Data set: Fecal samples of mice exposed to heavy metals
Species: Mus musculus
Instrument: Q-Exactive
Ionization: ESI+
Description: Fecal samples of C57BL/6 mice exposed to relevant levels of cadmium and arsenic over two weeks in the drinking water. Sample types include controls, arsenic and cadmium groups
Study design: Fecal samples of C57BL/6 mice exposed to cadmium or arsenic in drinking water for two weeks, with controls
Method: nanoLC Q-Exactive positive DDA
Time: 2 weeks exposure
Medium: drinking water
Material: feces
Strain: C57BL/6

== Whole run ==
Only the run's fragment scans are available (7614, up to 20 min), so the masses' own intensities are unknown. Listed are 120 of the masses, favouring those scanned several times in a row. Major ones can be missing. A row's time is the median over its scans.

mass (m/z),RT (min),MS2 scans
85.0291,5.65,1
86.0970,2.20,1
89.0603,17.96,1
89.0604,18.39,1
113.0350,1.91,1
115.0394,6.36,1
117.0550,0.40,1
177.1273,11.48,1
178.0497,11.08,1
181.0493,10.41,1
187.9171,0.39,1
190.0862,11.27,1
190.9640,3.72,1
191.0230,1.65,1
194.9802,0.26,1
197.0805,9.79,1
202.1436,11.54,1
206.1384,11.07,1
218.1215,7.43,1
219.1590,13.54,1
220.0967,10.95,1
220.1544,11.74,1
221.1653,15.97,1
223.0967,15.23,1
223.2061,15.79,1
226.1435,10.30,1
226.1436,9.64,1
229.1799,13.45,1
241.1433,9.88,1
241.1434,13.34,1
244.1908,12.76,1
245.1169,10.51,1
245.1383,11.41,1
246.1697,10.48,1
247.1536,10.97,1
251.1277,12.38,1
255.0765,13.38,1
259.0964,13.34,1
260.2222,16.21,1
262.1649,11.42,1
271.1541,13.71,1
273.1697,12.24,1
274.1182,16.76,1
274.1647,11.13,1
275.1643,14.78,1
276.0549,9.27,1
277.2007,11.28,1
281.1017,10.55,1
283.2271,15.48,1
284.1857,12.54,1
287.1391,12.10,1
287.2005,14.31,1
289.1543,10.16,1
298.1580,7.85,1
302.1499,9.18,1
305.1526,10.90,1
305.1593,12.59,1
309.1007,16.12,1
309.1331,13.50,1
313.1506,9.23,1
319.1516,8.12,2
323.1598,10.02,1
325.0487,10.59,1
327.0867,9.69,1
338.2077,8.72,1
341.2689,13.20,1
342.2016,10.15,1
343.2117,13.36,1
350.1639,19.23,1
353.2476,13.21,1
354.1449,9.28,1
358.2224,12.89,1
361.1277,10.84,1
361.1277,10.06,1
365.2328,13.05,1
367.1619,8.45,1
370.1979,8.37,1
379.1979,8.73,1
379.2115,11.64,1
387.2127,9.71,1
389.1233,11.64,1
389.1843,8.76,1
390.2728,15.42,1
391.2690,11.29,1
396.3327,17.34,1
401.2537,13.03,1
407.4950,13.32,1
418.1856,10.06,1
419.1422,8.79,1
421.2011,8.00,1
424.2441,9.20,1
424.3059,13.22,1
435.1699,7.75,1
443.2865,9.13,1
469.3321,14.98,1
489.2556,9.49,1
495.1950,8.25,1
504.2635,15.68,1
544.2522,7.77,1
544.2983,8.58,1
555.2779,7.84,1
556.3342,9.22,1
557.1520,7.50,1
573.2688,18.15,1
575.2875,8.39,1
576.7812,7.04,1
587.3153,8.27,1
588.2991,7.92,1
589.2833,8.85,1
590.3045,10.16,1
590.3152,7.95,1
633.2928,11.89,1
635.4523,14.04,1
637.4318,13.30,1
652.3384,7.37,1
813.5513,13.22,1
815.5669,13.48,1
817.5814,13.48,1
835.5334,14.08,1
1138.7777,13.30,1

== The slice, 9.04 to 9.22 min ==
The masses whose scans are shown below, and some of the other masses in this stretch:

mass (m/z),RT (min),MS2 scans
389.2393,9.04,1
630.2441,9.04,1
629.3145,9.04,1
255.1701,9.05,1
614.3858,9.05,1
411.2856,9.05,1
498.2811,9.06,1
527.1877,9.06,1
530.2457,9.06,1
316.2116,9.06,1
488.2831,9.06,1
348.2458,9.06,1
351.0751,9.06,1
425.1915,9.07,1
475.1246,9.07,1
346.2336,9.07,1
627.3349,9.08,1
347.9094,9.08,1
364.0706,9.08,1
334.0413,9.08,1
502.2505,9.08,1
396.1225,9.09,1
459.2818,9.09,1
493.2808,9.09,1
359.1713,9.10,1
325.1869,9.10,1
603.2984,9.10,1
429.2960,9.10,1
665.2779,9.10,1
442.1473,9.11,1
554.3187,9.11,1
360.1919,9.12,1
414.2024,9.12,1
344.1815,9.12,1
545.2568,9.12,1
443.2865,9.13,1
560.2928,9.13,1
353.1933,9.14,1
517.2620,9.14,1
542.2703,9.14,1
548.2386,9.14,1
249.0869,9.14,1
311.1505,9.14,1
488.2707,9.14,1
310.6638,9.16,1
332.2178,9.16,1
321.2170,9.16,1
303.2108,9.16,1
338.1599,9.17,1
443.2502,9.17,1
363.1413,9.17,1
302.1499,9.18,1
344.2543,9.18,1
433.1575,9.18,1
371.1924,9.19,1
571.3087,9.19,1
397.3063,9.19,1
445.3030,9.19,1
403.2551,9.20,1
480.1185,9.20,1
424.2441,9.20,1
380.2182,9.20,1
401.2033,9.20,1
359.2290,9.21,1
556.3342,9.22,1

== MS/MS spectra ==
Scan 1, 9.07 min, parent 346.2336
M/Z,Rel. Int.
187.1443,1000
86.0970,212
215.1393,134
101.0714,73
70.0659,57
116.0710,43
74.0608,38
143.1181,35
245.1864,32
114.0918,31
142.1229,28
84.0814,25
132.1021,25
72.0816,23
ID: Tentatively Thr-Ile-Leu, CCC(C)C(NC(=O)C(N)C(C)O)C(=O)NC(CC(C)C)C(=O)O or a related isomer (C16H31N3O5, [M+H]+). Likely class: Polypeptides.
Peak formulas, by exact mass: 70.0659: C4H8N+; 86.0970: C5H12N+; 101.0714: C4H9N2O+; 116.0710: C5H10NO2+; 187.1443: C9H19N2O2+; 215.1393: C10H19N2O3+
Candidates for C16H31N3O5 [M+H]+, with the chance of each: Thr-Ile-Leu, CCC(C)C(NC(=O)C(N)C(C)O)C(=O)NC(CC(C)C)C(=O)O: 7%; Thr-Ile-Ile, CCC(C)C(NC(=O)C(NC(=O)C(N)C(C)O)C(C)CC)C(=O)O: 5%; Thr-Leu-Leu, CC(C)CC(NC(=O)C(CC(C)C)NC(=O)C(N)C(C)O)C(=O)O: 5%; Thr-Leu-Ile, CCC(C)C(NC(=O)C(CC(C)C)NC(=O)C(N)C(C)O)C(=O)O: 4%; other: 79%

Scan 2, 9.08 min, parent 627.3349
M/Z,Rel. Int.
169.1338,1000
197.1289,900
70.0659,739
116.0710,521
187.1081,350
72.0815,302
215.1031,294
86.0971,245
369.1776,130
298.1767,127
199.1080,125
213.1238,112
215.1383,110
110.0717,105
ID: By mass alone: 116.0710 C5H10NO2+, 86.0971 C5H12N+, 72.0815 C4H10N+, 70.0659 C4H8N+.

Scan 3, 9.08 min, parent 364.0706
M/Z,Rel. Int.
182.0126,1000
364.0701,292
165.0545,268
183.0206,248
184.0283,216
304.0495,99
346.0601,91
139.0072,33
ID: Candidate ion formulas, none certain: C13H18NO9S+, score 0.81. The first would be C13H17NO9S as [M+H]+. Assuming C13H18NO9S+: assigned product ions: 346.0601 C13H16NO8S+, 304.0495 C11H14NO7S+, 184.0283 C4H10NO5S+, 182.0126 C4H8NO5S+, 165.0545 C9H9O3+.

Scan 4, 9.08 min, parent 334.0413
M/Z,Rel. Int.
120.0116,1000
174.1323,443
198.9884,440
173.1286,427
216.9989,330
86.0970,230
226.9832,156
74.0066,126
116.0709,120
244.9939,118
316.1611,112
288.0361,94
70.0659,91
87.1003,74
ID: Likely formula C12H15NO6S2 ([M+H]+, ion C12H16NO6S2+).
Peak formulas, by exact mass: 70.0659: C4H8N+; 74.0066: C2H4NS+; 86.0970: C5H12N+; 116.0709: C5H10NO2+; 120.0116: C3H6NO2S+; 198.9884: C8H7O2S2+; 216.9989: C8H9O3S2+; 226.9832: C9H7O3S2+; 244.9939: C9H9O4S2+ (loss of C3H7NO2); 288.0361: C11H14NO4S2+ (loss of CH2O2)
Candidates for C12H15NO6S2 [M+H]+, with the chance of each: NC(CSSC(Cc1ccc(O)c(O)c1)C(=O)O)C(=O)O (in silico): 19%; other: 81%

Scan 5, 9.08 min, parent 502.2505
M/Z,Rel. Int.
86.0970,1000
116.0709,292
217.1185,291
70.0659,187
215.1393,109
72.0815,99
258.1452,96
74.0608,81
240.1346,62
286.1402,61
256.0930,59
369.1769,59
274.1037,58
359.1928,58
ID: Likely formula C21H35N5O9 ([M+H]+, ion C21H36N5O9+).
Peak formulas, by exact mass: 70.0659: C4H8N+; 72.0815: C4H10N+; 74.0608: C3H8NO+; 86.0970: C5H12N+; 116.0709: C5H10NO2+; 215.1393: C10H19N2O3+; 217.1185: C9H17N2O4+; 240.1346: C11H18N3O3+; 256.0930: C10H14N3O5+; 258.1452: C11H20N3O4+; 274.1037: C10H16N3O6+; 286.1402: C12H20N3O5+; 359.1928: C15H27N4O6+; 369.1769: C16H25N4O6+

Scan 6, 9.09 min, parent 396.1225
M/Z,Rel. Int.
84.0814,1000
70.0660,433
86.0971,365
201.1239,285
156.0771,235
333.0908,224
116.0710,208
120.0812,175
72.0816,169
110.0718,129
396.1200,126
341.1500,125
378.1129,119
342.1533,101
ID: Likely formula C17H21N3O6S ([M+H]+, ion C17H22N3O6S+).
Peak formulas, by exact mass: 70.0660: C4H8N+; 72.0816: C4H10N+; 84.0814: C5H10N+; 86.0971: C5H12N+; 110.0718: C5H8N3+; 116.0710: C5H10NO2+; 120.0812: C8H10N+; 156.0771: C6H10N3O2+; 201.1239: C9H17N2O3+; 333.0908: C16H17N2O4S+ (loss of CH5NO2); 378.1129: C17H20N3O5S+ (loss of H2O); 396.1200: C17H22N3O6S+ (precursor)

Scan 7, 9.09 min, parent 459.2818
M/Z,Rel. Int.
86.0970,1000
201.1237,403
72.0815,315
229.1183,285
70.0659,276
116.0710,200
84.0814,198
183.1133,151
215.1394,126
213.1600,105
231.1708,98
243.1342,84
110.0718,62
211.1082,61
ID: Likely formula C21H38N4O7 ([M+H]+, ion C21H39N4O7+).
Peak formulas, by exact mass: 70.0659: C4H8N+; 72.0815: C4H10N+; 84.0814: C5H10N+; 86.0970: C5H12N+; 110.0718: C5H8N3+; 116.0710: C5H10NO2+; 183.1133: C9H15N2O2+; 201.1237: C9H17N2O3+; 211.1082: C10H15N2O3+; 213.1600: C11H21N2O2+; 215.1394: C10H19N2O3+; 229.1183: C10H17N2O4+; 231.1708: C11H23N2O3+; 243.1342: C11H19N2O4+
Candidates for C21H38N4O7 [M+H]+, with the chance of each: CC(C)CC(NC(=O)C(NC(=O)C(N)CCC(=O)O)C(C)C)C(=O)NC(C(=O)O)C(C)C (in silico): 16%; other: 84%

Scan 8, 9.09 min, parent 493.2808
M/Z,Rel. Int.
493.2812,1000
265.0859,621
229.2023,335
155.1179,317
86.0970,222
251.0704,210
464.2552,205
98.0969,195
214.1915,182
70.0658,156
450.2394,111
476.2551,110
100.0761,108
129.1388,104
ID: Tentatively O=C1C2c3cc(ccc3OC2c2ccc(O)cc2)C2CC(O)=NCCCN1CCCCNCCCN2 or a related isomer (C28H36N4O4, [M+H]+).
Peak formulas, by exact mass: 70.0658: C4H8N+; 86.0970: C5H12N+; 98.0969: C6H12N+; 100.0761: C5H10NO+; 129.1388: C7H17N2+; 155.1179: C8H15N2O+; 214.1915: C11H24N3O+; 229.2023: C11H25N4O+; 251.0704: C16H11O3+; 450.2394: C26H32N3O4+ (loss of C2H5N); 464.2552: C27H34N3O4+ (loss of CH3N); 476.2551: C28H34N3O4+ (loss of NH3); 493.2812: C28H37N4O4+ (precursor)
Candidates for C28H36N4O4 [M+H]+, with the chance of each: O=C1C2c3cc(ccc3OC2c2ccc(O)cc2)C2CC(O)=NCCCN1CCCCNCCCN2: 35%; O=C1CC2NCCCNCCCCN(CCCN1)C(=O)C=Cc1ccc(O)c(c1)Oc1ccc2cc1: 12%; O=C1CC2NCCCNCCCCN(CCCN1)C(=O)C1c3c(cccc32)OC1c1ccc(O)cc1: 11%; O=C1CC2NCCCCNCCCN(CCCN1)C(=O)C1c3cc2ccc3OC1c1ccc(O)cc1: 6%; other: 36%

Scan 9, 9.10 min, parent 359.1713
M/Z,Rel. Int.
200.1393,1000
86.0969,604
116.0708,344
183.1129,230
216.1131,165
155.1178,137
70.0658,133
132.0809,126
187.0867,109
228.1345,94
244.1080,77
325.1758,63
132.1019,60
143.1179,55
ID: Likely formula C18H22N4O4 ([M+H]+, ion C18H23N4O4+).
Peak formulas, by exact mass: 70.0658: C4H8N+; 86.0969: C5H12N+; 116.0708: C5H10NO2+; 132.0809: C9H10N+; 132.1019: C6H14NO2+; 143.1179: C7H15N2O+; 155.1178: C8H15N2O+; 183.1129: C9H15N2O2+; 187.0867: C11H11N2O+; 200.1393: C9H18N3O2+; 216.1131: C12H14N3O+; 228.1345: C10H18N3O3+; 244.1080: C13H14N3O2+
Candidates for C18H22N4O4 [M+H]+, with the chance of each: NCC(=O)NC(Cc1c[nH]c2ccccc12)C(=O)N1CCCC1C(=O)O: 59%; other: 41%

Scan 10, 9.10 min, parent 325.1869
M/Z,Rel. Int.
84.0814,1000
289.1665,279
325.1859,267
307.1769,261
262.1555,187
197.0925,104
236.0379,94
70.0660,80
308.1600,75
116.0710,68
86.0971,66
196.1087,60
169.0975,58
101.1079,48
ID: Likely formula C15H24N4O4 ([M+H]+, ion C15H25N4O4+). Likely class: Carboxylic acids and derivatives.
Peak formulas, by exact mass: 70.0660: C4H8N+; 84.0814: C5H10N+; 86.0971: C5H12N+; 101.1079: C5H13N2+; 116.0710: C5H10NO2+; 169.0975: C8H13N2O2+; 196.1087: C9H14N3O2+; 197.0925: C9H13N2O3+; 262.1555: C14H20N3O2+ (loss of CH5NO2); 289.1665: C15H21N4O2+ (loss of 2 H2O); 307.1769: C15H23N4O3+ (loss of H2O); 308.1600: C15H22N3O4+ (loss of NH3); 325.1859: C15H25N4O4+ (precursor)
Candidates for C15H24N4O4 [M+H]+, with the chance of each: CC(C)Cc1cc(C(=O)NC(CCCCN)C(=O)O)nc(=O)[nH]1 (in silico): 11%; other: 89%

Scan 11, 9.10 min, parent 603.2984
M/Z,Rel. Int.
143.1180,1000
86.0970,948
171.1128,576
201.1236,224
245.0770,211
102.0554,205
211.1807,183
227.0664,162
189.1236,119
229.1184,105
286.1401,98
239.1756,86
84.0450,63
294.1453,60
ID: Likely formula C25H42N6O11 ([M+H]+, ion C25H43N6O11+).
Peak formulas, by exact mass: 84.0450: C4H6NO+; 86.0970: C5H12N+; 102.0554: C4H8NO2+; 143.1180: C7H15N2O+; 171.1128: C8H15N2O2+; 189.1236: C8H17N2O3+; 201.1236: C9H17N2O3+; 211.1807: C12H23N2O+; 227.0664: C9H11N2O5+; 229.1184: C10H17N2O4+; 239.1756: C13H23N2O2+; 245.0770: C9H13N2O6+; 286.1401: C12H20N3O5+; 294.1453: C14H20N3O4+

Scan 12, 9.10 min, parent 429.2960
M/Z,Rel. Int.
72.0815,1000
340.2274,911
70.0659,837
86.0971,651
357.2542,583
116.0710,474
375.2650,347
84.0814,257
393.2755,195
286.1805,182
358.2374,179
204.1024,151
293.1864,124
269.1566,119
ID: Likely formula C22H40N2O6 ([M+H]+, ion C22H41N2O6+).
Peak formulas, by exact mass: 70.0659: C4H8N+; 72.0815: C4H10N+; 84.0814: C5H10N+; 86.0971: C5H12N+; 116.0710: C5H10NO2+; 204.1024: C12H14NO2+; 340.2274: C22H30NO2+; 357.2542: C22H33N2O2+; 358.2374: C22H32NO3+; 375.2650: C22H35N2O3+ (loss of 3 H2O); 393.2755: C22H37N2O4+ (loss of 2 H2O)

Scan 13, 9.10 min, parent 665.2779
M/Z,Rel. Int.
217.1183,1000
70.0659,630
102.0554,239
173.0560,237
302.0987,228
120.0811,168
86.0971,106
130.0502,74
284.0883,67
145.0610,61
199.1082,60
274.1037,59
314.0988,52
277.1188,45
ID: Likely formula C29H40N6O12 ([M+H]+, ion C29H41N6O12+). Likely class: Polypeptides.
Peak formulas, by exact mass: 70.0659: C4H8N+; 86.0971: C5H12N+; 102.0554: C4H8NO2+; 120.0811: C8H10N+; 130.0502: C5H8NO3+; 145.0610: C5H9N2O3+; 173.0560: C6H9N2O4+; 199.1082: C9H15N2O3+; 217.1183: C9H17N2O4+; 274.1037: C10H16N3O6+; 277.1188: C14H17N2O4+; 284.0883: C11H14N3O6+
Candidates for C29H40N6O12 [M+H]+, with the chance of each: CC(O)C(NC(=O)C1CCCN1C(=O)C(Cc1ccccc1)NC(=O)C(CCC(=O)O)NC(=O)CNC(=O)C(N)CC(=O)O)C(=O)O (in silico): 15%; other: 85%

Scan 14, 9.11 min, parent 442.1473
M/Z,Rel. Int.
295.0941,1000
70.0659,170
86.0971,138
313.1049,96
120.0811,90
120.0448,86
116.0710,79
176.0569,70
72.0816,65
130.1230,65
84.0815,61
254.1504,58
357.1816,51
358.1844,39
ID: [M+H]+ of C19H19N7O6; probably folic acid, Nc1nc(=O)c2nc(CNc3ccc(C(=O)NC(CCC(=O)O)C(=O)O)cc3)cnc2[nH]1 or a near isomer. This scan alone may not settle the call.
Peak formulas, by exact mass: 70.0659: C4H8N+; 72.0816: C4H10N+; 84.0815: C5H10N+; 86.0971: C5H12N+; 116.0710: C5H10NO2+; 120.0448: C7H6NO+; 120.0811: C8H10N+; 313.1049: C14H13N6O3+
Candidates for C19H19N7O6 [M+H]+, with the chance of each: folic acid, Nc1nc(=O)c2nc(CNc3ccc(C(=O)NC(CCC(=O)O)C(=O)O)cc3)cnc2[nH]1: 23%; other: 77%

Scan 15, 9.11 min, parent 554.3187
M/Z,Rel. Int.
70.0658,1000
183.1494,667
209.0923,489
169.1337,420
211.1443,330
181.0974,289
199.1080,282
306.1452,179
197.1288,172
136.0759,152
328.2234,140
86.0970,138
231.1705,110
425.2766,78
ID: Likely formula C26H43N5O8 ([M+H]+, ion C26H44N5O8+). Likely class: Polypeptides.
Peak formulas, by exact mass: 70.0658: C4H8N+; 86.0970: C5H12N+; 136.0759: C8H10NO+; 169.1337: C9H17N2O+; 181.0974: C9H13N2O2+; 183.1494: C10H19N2O+; 197.1288: C10H17N2O2+; 199.1080: C9H15N2O3+; 209.0923: C10H13N2O3+; 211.1443: C11H19N2O2+; 231.1705: C11H23N2O3+; 306.1452: C15H20N3O4+; 328.2234: C16H30N3O4+; 425.2766: C21H37N4O5+

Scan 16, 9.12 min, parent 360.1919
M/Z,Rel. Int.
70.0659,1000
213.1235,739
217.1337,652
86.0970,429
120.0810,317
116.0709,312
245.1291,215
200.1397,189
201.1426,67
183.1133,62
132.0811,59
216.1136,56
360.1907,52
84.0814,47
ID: Tentatively Phe-Pro-Pro, NC(Cc1ccccc1)C(=O)N1CCCC1C(=O)N1CCCC1C(=O)O or a related isomer (C19H25N3O4, [M+H]+).
Peak formulas, by exact mass: 70.0659: C4H8N+; 84.0814: C5H10N+; 86.0970: C5H12N+; 116.0709: C5H10NO2+; 120.0810: C8H10N+; 132.0811: C9H10N+; 183.1133: C9H15N2O2+; 200.1397: C9H18N3O2+; 213.1235: C10H17N2O3+; 216.1136: C12H14N3O+; 217.1337: C13H17N2O+; 245.1291: C14H17N2O2+; 360.1907: C19H26N3O4+ (precursor)

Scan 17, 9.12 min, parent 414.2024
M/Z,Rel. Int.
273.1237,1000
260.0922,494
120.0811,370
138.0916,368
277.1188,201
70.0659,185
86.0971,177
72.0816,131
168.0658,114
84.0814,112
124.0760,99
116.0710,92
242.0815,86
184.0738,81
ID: Candidate ion formulas, none certain: C22H28N3O5+, score 0.87. The first would be C22H27N3O5 as [M+H]+. Assuming C22H28N3O5+: assigned product ions: 277.1188 C14H17N2O4+, 273.1237 C15H17N2O3+, 260.0922 C14H14NO4+, 242.0815 C14H12NO3+, 168.0658 C8H10NO3+, 138.0916 C8H12NO+, 124.0760 C7H10NO+, 120.0811 C8H10N+, 116.0710 C5H10NO2+, 86.0971 C5H12N+, 84.0814 C5H10N+, 72.0816 C4H10N+, 70.0659 C4H8N+.

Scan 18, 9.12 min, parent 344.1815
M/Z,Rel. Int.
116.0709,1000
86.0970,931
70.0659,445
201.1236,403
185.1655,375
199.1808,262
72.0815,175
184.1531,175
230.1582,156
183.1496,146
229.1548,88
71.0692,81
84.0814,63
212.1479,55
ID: Likely formula C15H25N3O6 ([M+H]+, ion C15H26N3O6+).
Peak formulas, by exact mass: 70.0659: C4H8N+; 72.0815: C4H10N+; 84.0814: C5H10N+; 86.0970: C5H12N+; 116.0709: C5H10NO2+; 183.1496: C10H19N2O+; 185.1655: C10H21N2O+; 199.1808: C11H23N2O+; 201.1236: C9H17N2O3+; 229.1548: C11H21N2O3+
Candidates for C15H25N3O6 [M+H]+, with the chance of each: Asp-Ile-Pro, CCC(C)C(NC(=O)C(N)CC(=O)O)C(=O)N1CCCC1C(=O)O: 11%; other: 89%

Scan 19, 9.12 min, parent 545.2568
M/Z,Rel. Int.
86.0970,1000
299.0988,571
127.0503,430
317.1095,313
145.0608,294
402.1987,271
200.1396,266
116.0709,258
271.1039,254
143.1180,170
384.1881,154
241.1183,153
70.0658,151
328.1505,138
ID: Likely formula C22H36N6O10 ([M+H]+, ion C22H37N6O10+).
Peak formulas, by exact mass: 70.0658: C4H8N+; 86.0970: C5H12N+; 116.0709: C5H10NO2+; 127.0503: C5H7N2O2+; 143.1180: C7H15N2O+; 145.0608: C5H9N2O3+; 200.1396: C9H18N3O2+; 241.1183: C11H17N2O4+; 317.1095: C11H17N4O7+; 402.1987: C16H28N5O7+

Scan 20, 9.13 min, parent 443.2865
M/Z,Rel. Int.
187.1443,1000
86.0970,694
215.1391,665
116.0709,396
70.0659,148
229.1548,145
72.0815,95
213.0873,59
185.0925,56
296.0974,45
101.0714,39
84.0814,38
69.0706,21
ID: Likely formula C21H38N4O6 ([M+H]+, ion C21H39N4O6+).
Peak formulas, by exact mass: 70.0659: C4H8N+; 72.0815: C4H10N+; 86.0970: C5H12N+; 116.0709: C5H10NO2+; 185.0925: C8H13N2O3+; 187.1443: C9H19N2O2+; 213.0873: C9H13N2O4+; 215.1391: C10H19N2O3+; 229.1548: C11H21N2O3+
Candidates for C21H38N4O6 [M+H]+, with the chance of each: CCC(C)C(NC(=O)C(N)C(C)O)C(=O)NC(C(=O)N1CCCC1C(=O)O)C(C)CC (in silico): 7%; CCC(C)C(NC(=O)C(N)C(C)O)C(=O)NC(CC(C)C)C(=O)N1CCCC1C(=O)O (in silico): 4%; other: 89%

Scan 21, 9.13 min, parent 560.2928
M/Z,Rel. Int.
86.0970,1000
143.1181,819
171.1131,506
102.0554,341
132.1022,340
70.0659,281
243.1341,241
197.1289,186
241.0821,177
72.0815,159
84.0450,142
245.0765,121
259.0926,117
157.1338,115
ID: Likely formula C24H41N5O10 ([M+H]+, ion C24H42N5O10+).
Peak formulas, by exact mass: 70.0659: C4H8N+; 72.0815: C4H10N+; 84.0450: C4H6NO+; 86.0970: C5H12N+; 102.0554: C4H8NO2+; 132.1022: C6H14NO2+; 143.1181: C7H15N2O+; 157.1338: C8H17N2O+; 171.1131: C8H15N2O2+; 197.1289: C10H17N2O2+; 241.0821: C10H13N2O5+; 243.1341: C11H19N2O4+; 259.0926: C10H15N2O6+

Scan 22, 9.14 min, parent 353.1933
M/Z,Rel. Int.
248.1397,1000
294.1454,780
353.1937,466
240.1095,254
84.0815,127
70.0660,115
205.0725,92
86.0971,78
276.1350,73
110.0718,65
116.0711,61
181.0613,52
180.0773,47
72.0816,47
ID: Tentative composition C15H25N6O4+.
Peak formulas, by exact mass: 70.0660: C4H8N+; 72.0816: C4H10N+; 84.0815: C5H10N+; 86.0971: C5H12N+; 110.0718: C5H8N3+; 116.0711: C5H10NO2+; 180.0773: C8H10N3O2+; 181.0613: C8H9N2O3+; 205.0725: C9H9N4O2+; 240.1095: C9H14N5O3+; 248.1397: C13H18N3O2+; 276.1350: C14H18N3O3+ (loss of CH7N3O); 294.1454: C14H20N3O4+ (loss of CH5N3); 353.1937: C15H25N6O4+ (precursor)

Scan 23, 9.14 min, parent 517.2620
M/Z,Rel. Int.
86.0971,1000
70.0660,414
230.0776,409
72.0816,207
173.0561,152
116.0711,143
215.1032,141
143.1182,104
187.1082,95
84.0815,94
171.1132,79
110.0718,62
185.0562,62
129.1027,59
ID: Tentative composition C21H37N6O9+. The call may need more than this one scan.
Peak formulas, by exact mass: 70.0660: C4H8N+; 72.0816: C4H10N+; 84.0815: C5H10N+; 86.0971: C5H12N+; 110.0718: C5H8N3+; 116.0711: C5H10NO2+; 129.1027: C6H13N2O+; 143.1182: C7H15N2O+; 171.1132: C8H15N2O2+; 173.0561: C6H9N2O4+; 185.0562: C7H9N2O4+; 187.1082: C8H15N2O3+; 215.1032: C9H15N2O4+; 230.0776: C8H12N3O5+

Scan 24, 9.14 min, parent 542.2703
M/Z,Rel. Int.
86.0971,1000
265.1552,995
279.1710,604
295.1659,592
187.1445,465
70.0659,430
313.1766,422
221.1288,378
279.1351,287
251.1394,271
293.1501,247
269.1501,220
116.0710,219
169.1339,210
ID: Likely formula C25H39N3O10 ([M+H]+, ion C25H40N3O10+).
Peak formulas, by exact mass: 70.0659: C4H8N+; 86.0971: C5H12N+; 116.0710: C5H10NO2+; 169.1339: C9H17N2O+; 187.1445: C9H19N2O2+; 221.1288: C12H17N2O2+; 251.1394: C13H19N2O3+; 265.1552: C14H21N2O3+; 269.1501: C13H21N2O4+; 279.1351: C14H19N2O4+; 279.1710: C15H23N2O3+; 293.1501: C15H21N2O4+; 295.1659: C15H23N2O4+; 313.1766: C15H25N2O5+
Candidates for C25H39N3O10 [M+H]+, with the chance of each: CC(C)CC(NC(=O)C(NCC(=O)C(O)C(O)C(O)CO)C(C)O)C(=O)NC(Cc1ccccc1)C(=O)O (in silico): 16%; CCC(C)C(NC(=O)C(NCC(=O)C(O)C(O)C(O)CO)C(C)O)C(=O)NC(Cc1ccccc1)C(=O)O (in silico): 3%; other: 81%

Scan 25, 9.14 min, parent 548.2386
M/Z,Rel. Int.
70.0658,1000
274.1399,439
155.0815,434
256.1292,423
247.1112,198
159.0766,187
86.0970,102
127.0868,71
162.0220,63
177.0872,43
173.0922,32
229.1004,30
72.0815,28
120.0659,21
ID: Tentative composition C22H38N5O9S+.
Peak formulas, by exact mass: 70.0658: C4H8N+; 86.0970: C5H12N+; 127.0868: C6H11N2O+; 155.0815: C7H11N2O2+; 159.0766: C6H11N2O3+; 177.0872: C6H13N2O4+; 247.1112: C10H19N2O3S+

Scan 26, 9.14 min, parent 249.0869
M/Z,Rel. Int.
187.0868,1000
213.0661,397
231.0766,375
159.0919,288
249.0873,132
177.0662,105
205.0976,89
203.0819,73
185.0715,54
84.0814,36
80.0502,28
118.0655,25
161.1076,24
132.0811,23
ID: Likely formula C12H12N2O4 ([M+H]+, ion C12H13N2O4+).
Peak formulas, by exact mass: 159.0919: C10H11N2+ (loss of C2H2O4); 177.0662: C9H9N2O2+ (loss of C3H4O2); 185.0715: C11H9N2O+ (loss of CH2O2 + H2O); 187.0868: C11H11N2O+ (loss of CH2O3); 203.0819: C11H11N2O2+ (loss of CH2O2); 205.0976: C11H13N2O2+ (loss of CO2); 213.0661: C12H9N2O2+ (loss of 2 H2O); 231.0766: C12H11N2O3+ (loss of H2O); 249.0873: C12H13N2O4+ (precursor)

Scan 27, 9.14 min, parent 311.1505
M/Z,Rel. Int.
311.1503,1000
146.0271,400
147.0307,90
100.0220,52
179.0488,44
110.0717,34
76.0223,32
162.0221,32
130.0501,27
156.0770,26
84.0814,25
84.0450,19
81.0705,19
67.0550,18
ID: By mass alone: 84.0814 C5H10N+.

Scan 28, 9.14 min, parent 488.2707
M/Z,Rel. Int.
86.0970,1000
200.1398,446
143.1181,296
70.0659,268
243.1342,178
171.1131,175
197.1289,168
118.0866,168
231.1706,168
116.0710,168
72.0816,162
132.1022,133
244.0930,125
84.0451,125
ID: Likely formula C21H37N5O8 ([M+H]+, ion C21H38N5O8+).
Peak formulas, by exact mass: 70.0659: C4H8N+; 72.0816: C4H10N+; 84.0451: C4H6NO+; 86.0970: C5H12N+; 116.0710: C5H10NO2+; 118.0866: C5H12NO2+; 132.1022: C6H14NO2+; 143.1181: C7H15N2O+; 171.1131: C8H15N2O2+; 197.1289: C10H17N2O2+; 200.1398: C9H18N3O2+; 231.1706: C11H23N2O3+; 243.1342: C11H19N2O4+; 244.0930: C9H14N3O5+

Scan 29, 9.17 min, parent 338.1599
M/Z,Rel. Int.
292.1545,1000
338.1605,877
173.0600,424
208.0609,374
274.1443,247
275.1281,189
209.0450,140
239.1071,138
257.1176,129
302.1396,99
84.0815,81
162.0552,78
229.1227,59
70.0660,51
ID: Likely formula C17H23NO6 ([M+H]+, ion C17H24NO6+).
Peak formulas, by exact mass: 70.0660: C4H8N+; 84.0815: C5H10N+; 162.0552: C9H8NO2+; 173.0600: C11H9O2+; 208.0609: C10H10NO4+; 209.0450: C10H9O5+; 229.1227: C15H17O2+; 239.1071: C16H15O2+; 257.1176: C16H17O3+; 274.1443: C16H20NO3+ (loss of CH2O2 + H2O); 275.1281: C16H19O4+ (loss of CH5NO2); 292.1545: C16H22NO4+ (loss of CH2O2); 302.1396: C17H20NO4+ (loss of 2 H2O); 338.1605: C17H24NO6+ (precursor)

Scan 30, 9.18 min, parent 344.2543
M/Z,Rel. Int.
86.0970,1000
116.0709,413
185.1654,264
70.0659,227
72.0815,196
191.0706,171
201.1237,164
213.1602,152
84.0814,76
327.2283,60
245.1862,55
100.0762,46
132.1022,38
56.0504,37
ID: Likely formula C17H33N3O4 ([M+H]+, ion C17H34N3O4+).
Peak formulas, by exact mass: 70.0659: C4H8N+; 72.0815: C4H10N+; 84.0814: C5H10N+; 86.0970: C5H12N+; 100.0762: C5H10NO+; 116.0709: C5H10NO2+; 185.1654: C10H21N2O+; 201.1237: C9H17N2O3+; 213.1602: C11H21N2O2+; 245.1862: C12H25N2O3+ (loss of C5H9NO); 327.2283: C17H31N2O4+ (loss of NH3)

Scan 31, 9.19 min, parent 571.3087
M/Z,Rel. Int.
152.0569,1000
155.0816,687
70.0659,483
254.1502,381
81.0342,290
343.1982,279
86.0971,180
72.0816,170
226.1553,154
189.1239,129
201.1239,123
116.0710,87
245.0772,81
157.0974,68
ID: Likely formula C25H42N6O9 ([M+H]+, ion C25H43N6O9+).
Peak formulas, by exact mass: 70.0659: C4H8N+; 72.0816: C4H10N+; 81.0342: C5H5O+; 86.0971: C5H12N+; 116.0710: C5H10NO2+; 155.0816: C7H11N2O2+; 157.0974: C7H13N2O2+; 189.1239: C8H17N2O3+; 201.1239: C9H17N2O3+; 226.1553: C11H20N3O2+; 245.0772: C9H13N2O6+; 254.1502: C12H20N3O3+

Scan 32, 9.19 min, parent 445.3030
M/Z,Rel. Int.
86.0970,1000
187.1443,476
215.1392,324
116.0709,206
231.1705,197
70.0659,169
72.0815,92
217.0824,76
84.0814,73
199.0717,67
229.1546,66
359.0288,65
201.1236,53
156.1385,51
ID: Likely formula C21H40N4O6 ([M+H]+, ion C21H41N4O6+).
Peak formulas, by exact mass: 70.0659: C4H8N+; 72.0815: C4H10N+; 84.0814: C5H10N+; 86.0970: C5H12N+; 116.0709: C5H10NO2+; 156.1385: C9H18NO+; 187.1443: C9H19N2O2+; 199.0717: C8H11N2O4+; 201.1236: C9H17N2O3+; 215.1392: C10H19N2O3+; 217.0824: C8H13N2O5+; 229.1546: C11H21N2O3+; 231.1705: C11H23N2O3+

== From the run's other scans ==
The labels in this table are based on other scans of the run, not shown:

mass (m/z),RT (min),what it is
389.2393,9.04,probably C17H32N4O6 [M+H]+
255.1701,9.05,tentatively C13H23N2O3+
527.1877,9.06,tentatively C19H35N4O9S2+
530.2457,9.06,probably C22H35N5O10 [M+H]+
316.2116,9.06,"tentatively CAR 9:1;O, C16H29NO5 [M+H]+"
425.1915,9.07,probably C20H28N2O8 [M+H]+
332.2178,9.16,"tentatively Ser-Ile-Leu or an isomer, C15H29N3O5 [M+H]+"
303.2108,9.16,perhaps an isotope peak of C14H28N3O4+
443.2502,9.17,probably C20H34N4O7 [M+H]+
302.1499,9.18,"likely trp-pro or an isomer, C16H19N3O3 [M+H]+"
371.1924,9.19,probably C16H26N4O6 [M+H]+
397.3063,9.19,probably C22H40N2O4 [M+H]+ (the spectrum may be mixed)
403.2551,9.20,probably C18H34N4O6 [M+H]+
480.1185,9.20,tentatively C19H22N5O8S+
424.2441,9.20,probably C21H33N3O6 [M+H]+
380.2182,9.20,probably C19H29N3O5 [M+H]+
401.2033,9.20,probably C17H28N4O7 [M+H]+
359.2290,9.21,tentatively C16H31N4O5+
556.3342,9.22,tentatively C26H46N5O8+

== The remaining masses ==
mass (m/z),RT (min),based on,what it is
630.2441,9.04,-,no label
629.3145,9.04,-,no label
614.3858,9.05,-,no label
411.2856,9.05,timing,probably [M+H-H2O]+ of the molecule that gives 429.2960 (C22H40N2O6)
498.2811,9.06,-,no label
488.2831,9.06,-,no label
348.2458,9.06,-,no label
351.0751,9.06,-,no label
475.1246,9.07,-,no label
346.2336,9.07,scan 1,"tentatively Thr-Ile-Leu or an isomer, C16H31N3O5 [M+H]+"
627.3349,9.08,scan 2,no label
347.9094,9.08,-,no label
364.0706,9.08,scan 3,no label
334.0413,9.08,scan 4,probably C12H15NO6S2 [M+H]+
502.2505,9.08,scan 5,probably C21H35N5O9 [M+H]+
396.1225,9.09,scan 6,probably C17H21N3O6S [M+H]+
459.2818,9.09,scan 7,probably C21H38N4O7 [M+H]+
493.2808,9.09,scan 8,"tentatively O=C1C2c3cc(ccc3OC2c2ccc(O)cc2)C2CC(O)=NCCCN1CCCCNCCCN2 or an isomer, C28H36N4O4 [M+H]+"
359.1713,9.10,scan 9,probably C18H22N4O4 [M+H]+
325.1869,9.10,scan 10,probably C15H24N4O4 [M+H]+
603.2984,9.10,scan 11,probably C25H42N6O11 [M+H]+
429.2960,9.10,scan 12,probably C22H40N2O6 [M+H]+
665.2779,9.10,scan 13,probably C29H40N6O12 [M+H]+
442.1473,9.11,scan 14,"likely folic acid or an isomer, C19H19N7O6 [M+H]+"
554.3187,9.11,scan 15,probably C26H43N5O8 [M+H]+
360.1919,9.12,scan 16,"tentatively Phe-Pro-Pro or an isomer, C19H25N3O4 [M+H]+"
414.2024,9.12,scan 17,no label
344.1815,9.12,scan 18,probably C15H25N3O6 [M+H]+
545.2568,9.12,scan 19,probably C22H36N6O10 [M+H]+
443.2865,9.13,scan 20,probably C21H38N4O6 [M+H]+
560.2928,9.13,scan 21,probably C24H41N5O10 [M+H]+
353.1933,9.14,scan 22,tentatively C15H25N6O4+
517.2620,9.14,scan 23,tentatively C21H37N6O9+
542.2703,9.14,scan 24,probably C25H39N3O10 [M+H]+
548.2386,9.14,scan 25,tentatively C22H38N5O9S+
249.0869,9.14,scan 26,probably C12H12N2O4 [M+H]+
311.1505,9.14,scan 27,no label
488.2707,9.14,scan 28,probably C21H37N5O8 [M+H]+
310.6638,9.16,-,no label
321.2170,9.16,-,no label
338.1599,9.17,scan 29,probably C17H23NO6 [M+H]+
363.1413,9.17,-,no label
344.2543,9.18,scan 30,probably C17H33N3O4 [M+H]+
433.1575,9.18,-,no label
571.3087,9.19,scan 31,probably C25H42N6O9 [M+H]+
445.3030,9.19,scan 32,probably C21H40N4O6 [M+H]+

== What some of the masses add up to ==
- At 9.10 min, 2 masses probably come from one molecule, C22H40N2O6: 429.2960 [M+H]+ and 411.2856 [M+H-H2O]+.